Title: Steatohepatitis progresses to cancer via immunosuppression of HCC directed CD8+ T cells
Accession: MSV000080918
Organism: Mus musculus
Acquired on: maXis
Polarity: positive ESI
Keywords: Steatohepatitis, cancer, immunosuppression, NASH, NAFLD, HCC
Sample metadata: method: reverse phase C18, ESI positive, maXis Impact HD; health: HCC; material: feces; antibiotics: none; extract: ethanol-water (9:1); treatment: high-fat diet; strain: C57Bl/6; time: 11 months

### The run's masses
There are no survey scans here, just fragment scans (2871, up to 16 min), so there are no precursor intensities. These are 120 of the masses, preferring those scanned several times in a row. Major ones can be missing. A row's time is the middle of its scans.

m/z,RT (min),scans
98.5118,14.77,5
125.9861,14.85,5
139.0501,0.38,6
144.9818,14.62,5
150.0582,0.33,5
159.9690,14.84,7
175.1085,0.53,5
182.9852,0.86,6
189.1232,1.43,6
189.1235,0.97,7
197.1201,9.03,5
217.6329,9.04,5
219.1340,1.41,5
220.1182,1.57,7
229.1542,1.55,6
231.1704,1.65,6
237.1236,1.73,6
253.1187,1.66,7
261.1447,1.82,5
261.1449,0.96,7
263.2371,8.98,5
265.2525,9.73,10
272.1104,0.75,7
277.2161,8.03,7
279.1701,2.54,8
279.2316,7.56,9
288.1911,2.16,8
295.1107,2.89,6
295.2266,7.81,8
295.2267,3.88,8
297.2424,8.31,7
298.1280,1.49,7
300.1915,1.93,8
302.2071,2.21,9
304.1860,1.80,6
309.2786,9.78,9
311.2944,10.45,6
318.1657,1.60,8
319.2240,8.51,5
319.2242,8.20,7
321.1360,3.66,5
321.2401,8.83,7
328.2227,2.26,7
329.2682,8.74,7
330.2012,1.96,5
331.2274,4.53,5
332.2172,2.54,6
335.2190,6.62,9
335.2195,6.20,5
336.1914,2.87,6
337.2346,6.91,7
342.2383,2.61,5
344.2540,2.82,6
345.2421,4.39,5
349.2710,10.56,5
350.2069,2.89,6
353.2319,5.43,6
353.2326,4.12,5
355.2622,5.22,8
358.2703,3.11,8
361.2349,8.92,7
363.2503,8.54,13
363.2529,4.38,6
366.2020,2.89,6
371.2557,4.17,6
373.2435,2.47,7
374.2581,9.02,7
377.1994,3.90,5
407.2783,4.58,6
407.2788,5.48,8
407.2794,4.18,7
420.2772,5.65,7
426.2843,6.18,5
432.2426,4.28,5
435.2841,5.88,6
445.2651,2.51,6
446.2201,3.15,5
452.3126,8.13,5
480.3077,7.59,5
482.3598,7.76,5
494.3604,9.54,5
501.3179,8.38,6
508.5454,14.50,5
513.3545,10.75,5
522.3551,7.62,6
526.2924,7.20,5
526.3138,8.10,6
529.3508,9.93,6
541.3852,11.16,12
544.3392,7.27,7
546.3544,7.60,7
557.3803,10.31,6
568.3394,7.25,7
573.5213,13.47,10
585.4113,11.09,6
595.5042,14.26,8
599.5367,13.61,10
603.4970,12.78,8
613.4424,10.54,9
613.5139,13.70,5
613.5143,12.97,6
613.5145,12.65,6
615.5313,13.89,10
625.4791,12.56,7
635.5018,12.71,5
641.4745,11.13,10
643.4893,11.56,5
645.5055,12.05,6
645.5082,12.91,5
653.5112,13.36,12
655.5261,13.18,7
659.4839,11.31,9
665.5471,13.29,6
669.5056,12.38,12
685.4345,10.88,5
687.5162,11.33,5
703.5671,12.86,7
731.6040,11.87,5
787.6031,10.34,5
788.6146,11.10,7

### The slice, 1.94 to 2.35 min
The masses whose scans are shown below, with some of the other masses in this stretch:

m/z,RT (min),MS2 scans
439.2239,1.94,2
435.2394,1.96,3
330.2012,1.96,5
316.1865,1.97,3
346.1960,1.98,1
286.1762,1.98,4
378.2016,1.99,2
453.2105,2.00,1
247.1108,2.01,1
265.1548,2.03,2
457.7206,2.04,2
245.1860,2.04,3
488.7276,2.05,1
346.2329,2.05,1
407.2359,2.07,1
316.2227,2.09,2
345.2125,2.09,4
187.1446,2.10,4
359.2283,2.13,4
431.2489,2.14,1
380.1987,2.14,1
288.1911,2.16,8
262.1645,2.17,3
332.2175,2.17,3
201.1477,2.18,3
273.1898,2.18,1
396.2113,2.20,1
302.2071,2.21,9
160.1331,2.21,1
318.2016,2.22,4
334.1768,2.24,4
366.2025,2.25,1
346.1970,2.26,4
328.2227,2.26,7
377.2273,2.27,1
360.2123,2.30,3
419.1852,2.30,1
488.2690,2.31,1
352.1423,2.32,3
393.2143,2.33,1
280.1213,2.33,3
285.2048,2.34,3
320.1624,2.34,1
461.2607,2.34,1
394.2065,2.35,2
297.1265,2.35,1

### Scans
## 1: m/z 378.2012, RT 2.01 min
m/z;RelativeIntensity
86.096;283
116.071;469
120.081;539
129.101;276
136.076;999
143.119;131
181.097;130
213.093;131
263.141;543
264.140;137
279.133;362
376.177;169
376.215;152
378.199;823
C19H28N3O5+; most likely C19H27N3O5 as [M+H]+. No structure assigned. Class: Carboxylic acids and derivatives. This scan alone may not settle the call.
Candidates for C19H27N3O5 [M+H]+, with the chance of each:
Val-Tyr-Pro, CC(C)C(N)C(=O)NC(Cc1ccc(O)cc1)C(=O)N1CCCC1C(=O)O (0.12)
Tyr-Val-Pro, CC(C)C(NC(=O)C(N)Cc1ccc(O)cc1)C(=O)N1CCCC1C(=O)O (0.04)
not listed (0.84)
Peaks:
m/z 378.199 precursor
m/z 279.133 C14H19N2O4+
m/z 263.141 C17H17N3+•
m/z 181.097 C9H13N2O2+
m/z 136.076 C8H10NO+
m/z 120.081 C8H10N+
m/z 86.096 C5H12N+

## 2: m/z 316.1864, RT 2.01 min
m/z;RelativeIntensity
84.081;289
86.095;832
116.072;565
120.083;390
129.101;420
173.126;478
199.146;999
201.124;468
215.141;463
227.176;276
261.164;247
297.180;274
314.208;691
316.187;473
Ion formula C14H26N3O5+; adduct and structure open. This scan alone may not settle the call.

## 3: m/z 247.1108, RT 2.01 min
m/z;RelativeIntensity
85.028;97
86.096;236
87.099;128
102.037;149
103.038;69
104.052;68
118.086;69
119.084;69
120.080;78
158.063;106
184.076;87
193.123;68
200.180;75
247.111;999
Low-mass fragments fit 118.086 C5H12NO2+, 86.096 C5H12N+, 85.028 C4H5O2+. Formula: undetermined. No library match.

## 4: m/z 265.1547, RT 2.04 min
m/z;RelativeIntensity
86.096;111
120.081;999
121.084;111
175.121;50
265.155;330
C14H21N2O3+; most likely C14H20N2O3 as [M+H]+. No structure assigned. Class: Carboxylic acids and derivatives. This scan alone may not settle the call.
Peaks:
m/z 265.155 precursor
m/z 120.081 C8H10N+
m/z 86.096 C5H12N+

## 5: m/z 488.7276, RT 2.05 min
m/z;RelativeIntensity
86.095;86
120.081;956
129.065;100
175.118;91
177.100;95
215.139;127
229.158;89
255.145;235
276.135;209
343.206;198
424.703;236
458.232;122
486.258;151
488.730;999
Low-mass fragments fit 129.065 C5H9N2O2+, 120.081 C8H10N+. Possible markers: 120.081 (phenylalanine immonium). Formula: undetermined. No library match.

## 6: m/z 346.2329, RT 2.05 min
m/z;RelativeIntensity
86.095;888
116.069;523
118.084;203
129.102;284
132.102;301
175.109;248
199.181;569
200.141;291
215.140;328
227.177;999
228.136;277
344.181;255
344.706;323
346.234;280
Ion formula C16H32N3O5+; adduct and structure open. This scan alone may not settle the call.

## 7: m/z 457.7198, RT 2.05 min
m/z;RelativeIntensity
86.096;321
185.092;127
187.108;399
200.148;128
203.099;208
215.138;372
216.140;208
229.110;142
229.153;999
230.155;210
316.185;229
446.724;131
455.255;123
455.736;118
Low-mass fragments fit 86.096 C5H12N+. Formula: undetermined. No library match.

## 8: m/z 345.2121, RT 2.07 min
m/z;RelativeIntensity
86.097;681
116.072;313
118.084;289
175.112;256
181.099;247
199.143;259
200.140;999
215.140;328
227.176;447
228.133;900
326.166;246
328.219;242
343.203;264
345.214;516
Low-mass fragments fit 86.097 C5H12N+. Possible markers: 86.097 (leucine or isoleucine immonium). Formula: undetermined. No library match.

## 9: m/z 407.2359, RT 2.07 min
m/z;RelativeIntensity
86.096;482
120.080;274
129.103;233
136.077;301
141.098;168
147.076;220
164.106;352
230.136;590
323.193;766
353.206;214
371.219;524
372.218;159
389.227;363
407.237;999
Low-mass fragments fit 147.076 C5H11N2O3+, 129.103 C6H13N2O+, 120.080 C8H10N+, 86.096 C5H12N+. Possible markers: 120.080 (phenylalanine immonium), 86.096 (leucine or isoleucine immonium). Formula: undetermined. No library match.

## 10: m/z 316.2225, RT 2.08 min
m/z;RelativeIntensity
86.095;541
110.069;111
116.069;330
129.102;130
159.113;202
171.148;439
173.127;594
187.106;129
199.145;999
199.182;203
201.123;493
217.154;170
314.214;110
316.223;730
C15H30N3O4+; most likely C15H29N3O4 as [M+H]+. No structure assigned. This scan alone may not settle the call.
Peaks:
m/z 316.223 precursor
m/z 217.154 C10H21N2O3+
m/z 201.123 C9H17N2O3+
m/z 173.127 C8H17N2O2+
m/z 171.148 C9H19N2O+
m/z 159.113 C7H15N2O2+
m/z 129.102 C6H13N2O+
m/z 116.069 C5H10NO2+
m/z 86.095 C5H12N+

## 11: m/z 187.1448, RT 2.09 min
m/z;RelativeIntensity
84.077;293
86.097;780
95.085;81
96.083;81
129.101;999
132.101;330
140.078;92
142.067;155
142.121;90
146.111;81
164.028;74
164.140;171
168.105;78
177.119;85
C9H19N2O2+; most likely C9H18N2O2 as [M+H]+. No structure assigned. This scan alone may not settle the call.
Peaks:
m/z 132.101 C6H14NO2+
m/z 129.101 C6H13N2O+
m/z 95.085 C7H11+
m/z 86.097 C5H12N+

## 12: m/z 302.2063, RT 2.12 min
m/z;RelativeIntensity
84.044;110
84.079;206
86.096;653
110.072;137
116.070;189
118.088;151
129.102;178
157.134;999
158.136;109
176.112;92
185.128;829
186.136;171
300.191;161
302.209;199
C14H28N3O4+; most likely C14H27N3O4 as [M+H]+. No structure assigned.
Candidates for C14H27N3O4 [M+H]+, with the chance of each:
Ala-Ile-Val, CCC(C)C(NC(=O)C(C)N)C(=O)NC(C(=O)O)C(C)C (0.06)
Ala-Leu-Val, CC(C)CC(NC(=O)C(C)N)C(=O)NC(C(=O)O)C(C)C (0.04)
not listed (0.90)
Peaks:
m/z 302.209 precursor
m/z 185.128 C9H17N2O2+
m/z 157.134 C8H17N2O+
m/z 129.102 C6H13N2O+
m/z 116.070 C5H10NO2+
m/z 86.096 C5H12N+
m/z 84.044 C4H6NO+

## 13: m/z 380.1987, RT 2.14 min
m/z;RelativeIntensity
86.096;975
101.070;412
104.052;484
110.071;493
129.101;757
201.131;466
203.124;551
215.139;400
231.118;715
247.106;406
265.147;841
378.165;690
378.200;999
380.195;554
Low-mass fragments fit 110.071 C5H8N3+, 101.070 C4H9N2O+, 86.096 C5H12N+. Possible markers: 110.071 (histidine immonium), 86.096 (leucine or isoleucine immonium). Formula: undetermined. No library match.

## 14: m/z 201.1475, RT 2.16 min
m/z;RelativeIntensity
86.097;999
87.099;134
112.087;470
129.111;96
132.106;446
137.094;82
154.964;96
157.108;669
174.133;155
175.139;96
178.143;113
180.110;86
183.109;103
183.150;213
Formula: undetermined. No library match.

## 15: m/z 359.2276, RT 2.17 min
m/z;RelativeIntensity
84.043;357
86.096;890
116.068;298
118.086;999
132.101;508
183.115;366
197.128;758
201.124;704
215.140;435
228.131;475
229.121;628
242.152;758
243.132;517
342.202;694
Formula candidates: C16H31N4O5+ 0.62. If right, neutral C16H30N4O5, [M+H]+. If C16H31N4O5+: peaks explained: 342.202 C16H28N3O5+, 197.128 C10H17N2O2+, 132.101 C6H14NO2+, 118.086 C5H12NO2+, 86.096 C5H12N+. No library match.

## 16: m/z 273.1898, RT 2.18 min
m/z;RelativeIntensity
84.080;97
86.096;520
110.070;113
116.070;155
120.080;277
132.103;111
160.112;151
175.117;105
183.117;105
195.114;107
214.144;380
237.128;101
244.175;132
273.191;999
Low-mass fragments fit 116.070 C5H10NO2+, 86.096 C5H12N+, 84.080 C5H10N+. Possible markers: 86.096 (leucine or isoleucine immonium), 84.080 (lysine or pipecolate immonium). Formula: undetermined. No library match.

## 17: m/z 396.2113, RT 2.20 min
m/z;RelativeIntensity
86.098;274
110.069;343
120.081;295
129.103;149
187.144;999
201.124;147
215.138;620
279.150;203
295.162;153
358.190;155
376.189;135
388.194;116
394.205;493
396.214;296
Low-mass fragments fit 120.081 C8H10N+. Possible markers: 120.081 (phenylalanine immonium). Formula: undetermined. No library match.

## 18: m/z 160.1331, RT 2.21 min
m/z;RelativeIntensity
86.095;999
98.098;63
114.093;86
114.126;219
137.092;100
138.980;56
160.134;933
Ion formula C8H18NO2+; adduct and structure open. This scan alone may not settle the call.

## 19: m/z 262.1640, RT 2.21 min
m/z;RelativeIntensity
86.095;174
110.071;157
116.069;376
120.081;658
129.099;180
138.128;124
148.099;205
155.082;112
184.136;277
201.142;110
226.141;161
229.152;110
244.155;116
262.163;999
Tentative composition C12H24NO5+. This scan alone may not settle the call.

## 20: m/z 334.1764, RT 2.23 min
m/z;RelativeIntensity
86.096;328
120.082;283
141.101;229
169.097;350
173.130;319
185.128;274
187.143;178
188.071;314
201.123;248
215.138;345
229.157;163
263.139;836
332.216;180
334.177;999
Tentatively Ala-Pro-Phe, CC(N)C(=O)N1CCCC1C(=O)NC(Cc1ccccc1)C(=O)O or a related isomer (C17H23N3O4, [M+H]+).
Peaks:
m/z 334.177 precursor
m/z 263.139 C14H19N2O3+
m/z 229.157 C16H21O+
m/z 215.138 C10H19N2O3+
m/z 201.123 C9H17N2O3+
m/z 188.071 C11H10NO2+
m/z 187.143 C9H19N2O2+
m/z 185.128 C9H17N2O2+
m/z 169.097 C8H13N2O2+
m/z 141.101 C7H13N2O+
m/z 86.096 C5H12N+

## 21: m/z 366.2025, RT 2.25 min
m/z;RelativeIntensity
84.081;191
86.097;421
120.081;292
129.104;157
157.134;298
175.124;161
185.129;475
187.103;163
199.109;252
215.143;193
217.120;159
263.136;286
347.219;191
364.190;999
C18H28N3O5+; most likely C18H27N3O5 as [M+H]+. No structure assigned. This scan alone may not settle the call.
Candidates for C18H27N3O5 [M+H]+, with the chance of each:
Leu-Ala-Tyr, CC(C)CC(N)C(=O)NC(C)C(=O)NC(Cc1ccc(O)cc1)C(=O)O (0.10)
Ile-Ala-Tyr, CCC(C)C(N)C(=O)NC(C)C(=O)NC(Cc1ccc(O)cc1)C(=O)O (0.07)
Ala-Leu-Tyr, CC(C)CC(NC(=O)C(C)N)C(=O)NC(Cc1ccc(O)cc1)C(=O)O (0.07)
Ala-Ile-Tyr, CCC(C)C(NC(=O)C(C)N)C(=O)NC(Cc1ccc(O)cc1)C(=O)O (0.04)
not listed (0.72)
Peaks:
m/z 217.120 C12H15N3O+•
m/z 215.143 C15H19O+
m/z 199.109 C12H13N3+•
m/z 185.129 C9H17N2O2+
m/z 157.134 C8H17N2O+
m/z 120.081 C8H10N+
m/z 86.097 C5H12N+
m/z 84.081 C5H10N+

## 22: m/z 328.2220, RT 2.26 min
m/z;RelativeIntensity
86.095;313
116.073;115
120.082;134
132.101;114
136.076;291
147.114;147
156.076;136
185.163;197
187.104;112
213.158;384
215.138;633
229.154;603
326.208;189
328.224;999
Ion formula C16H30N3O4+; adduct and structure open. This scan alone may not settle the call.

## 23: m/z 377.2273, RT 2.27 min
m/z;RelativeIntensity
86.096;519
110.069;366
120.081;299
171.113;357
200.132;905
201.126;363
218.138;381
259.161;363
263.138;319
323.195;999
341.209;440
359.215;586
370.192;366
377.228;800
Tentative composition C17H33N2O7+. This scan alone may not settle the call.

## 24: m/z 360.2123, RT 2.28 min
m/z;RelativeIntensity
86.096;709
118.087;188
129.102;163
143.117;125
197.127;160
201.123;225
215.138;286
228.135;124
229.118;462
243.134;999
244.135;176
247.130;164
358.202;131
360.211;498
C16H30N3O6+; most likely C16H29N3O6 as [M+H]+. No structure assigned.
Peaks:
m/z 360.211 precursor
m/z 247.130 C13H17N3O2+•
m/z 243.134 C11H19N2O4+
m/z 229.118 C10H17N2O4+
m/z 215.138 C10H19N2O3+
m/z 201.123 C9H17N2O3+
m/z 197.127 C10H17N2O2+
m/z 143.117 C7H15N2O+
m/z 129.102 C6H13N2O+
m/z 86.096 C5H12N+

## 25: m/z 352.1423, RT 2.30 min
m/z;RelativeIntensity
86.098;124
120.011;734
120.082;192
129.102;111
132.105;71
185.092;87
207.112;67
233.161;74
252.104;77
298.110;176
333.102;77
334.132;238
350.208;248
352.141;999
C14H26NO7S+; most likely C14H25NO7S as [M+H]+. No structure assigned. This scan alone may not settle the call.
Peaks:
m/z 352.141 precursor
m/z 334.132 C14H24NO6S+
m/z 298.110 C14H20NO4S+
m/z 252.104 C13H18NO2S+
m/z 120.011 C3H6NO2S+

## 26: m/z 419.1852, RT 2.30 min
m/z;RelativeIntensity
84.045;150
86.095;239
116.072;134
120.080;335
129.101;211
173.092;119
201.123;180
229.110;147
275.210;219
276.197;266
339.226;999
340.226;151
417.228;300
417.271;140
Mass differences fit SO3 to 339.226. Low-mass fragments fit 120.080 C8H10N+. Possible markers: 120.080 (phenylalanine immonium). Formula: undetermined. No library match.

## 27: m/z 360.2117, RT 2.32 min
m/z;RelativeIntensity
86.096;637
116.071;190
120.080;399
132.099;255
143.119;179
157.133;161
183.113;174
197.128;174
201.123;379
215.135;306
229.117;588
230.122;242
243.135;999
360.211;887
C16H30N3O6+; most likely C16H29N3O6 as [M+H]+. No structure assigned. This scan alone may not settle the call.
Peaks:
m/z 360.211 precursor
m/z 229.117 C10H17N2O4+
m/z 201.123 C9H17N2O3+
m/z 197.128 C10H17N2O2+
m/z 183.113 C9H15N2O2+
m/z 157.133 C8H17N2O+
m/z 120.080 C8H10N+
m/z 116.071 C5H10NO2+
m/z 86.096 C5H12N+

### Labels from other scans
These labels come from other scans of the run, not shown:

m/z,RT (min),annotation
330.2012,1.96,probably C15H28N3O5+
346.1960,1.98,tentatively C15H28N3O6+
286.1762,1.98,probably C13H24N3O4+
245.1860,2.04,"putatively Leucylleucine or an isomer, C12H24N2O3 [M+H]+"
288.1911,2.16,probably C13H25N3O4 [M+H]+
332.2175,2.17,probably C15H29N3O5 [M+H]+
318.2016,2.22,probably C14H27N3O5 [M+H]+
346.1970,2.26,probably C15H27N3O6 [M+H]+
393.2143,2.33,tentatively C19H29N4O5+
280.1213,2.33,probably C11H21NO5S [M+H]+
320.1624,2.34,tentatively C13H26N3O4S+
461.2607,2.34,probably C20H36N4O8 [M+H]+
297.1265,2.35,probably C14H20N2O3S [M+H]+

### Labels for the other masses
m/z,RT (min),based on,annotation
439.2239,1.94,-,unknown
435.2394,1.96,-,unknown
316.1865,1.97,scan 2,probably C14H26N3O5+
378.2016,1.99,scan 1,probably C19H27N3O5 [M+H]+
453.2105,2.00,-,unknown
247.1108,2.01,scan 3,unknown
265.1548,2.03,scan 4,probably C14H20N2O3 [M+H]+
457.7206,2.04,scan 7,unknown
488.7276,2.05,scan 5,unknown
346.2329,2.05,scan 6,probably C16H32N3O5+
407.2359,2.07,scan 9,unknown
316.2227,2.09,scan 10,probably C15H29N3O4 [M+H]+
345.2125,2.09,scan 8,unknown
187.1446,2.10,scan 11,probably C9H18N2O2 [M+H]+
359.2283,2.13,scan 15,unknown
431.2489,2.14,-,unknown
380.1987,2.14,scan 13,unknown
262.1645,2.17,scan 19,tentatively C12H24NO5+
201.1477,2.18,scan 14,unknown
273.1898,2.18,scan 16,unknown
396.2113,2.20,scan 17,unknown
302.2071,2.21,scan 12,probably C14H27N3O4 [M+H]+
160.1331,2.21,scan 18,probably C8H18NO2+
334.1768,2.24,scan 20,"tentatively Ala-Pro-Phe or an isomer, C17H23N3O4 [M+H]+"
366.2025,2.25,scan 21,probably C18H27N3O5 [M+H]+
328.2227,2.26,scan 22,probably C16H30N3O4+
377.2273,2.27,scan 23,tentatively C17H33N2O7+
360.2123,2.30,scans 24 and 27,probably C16H29N3O6 [M+H]+
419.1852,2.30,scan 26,unknown
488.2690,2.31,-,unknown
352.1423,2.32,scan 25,probably C14H25NO7S [M+H]+
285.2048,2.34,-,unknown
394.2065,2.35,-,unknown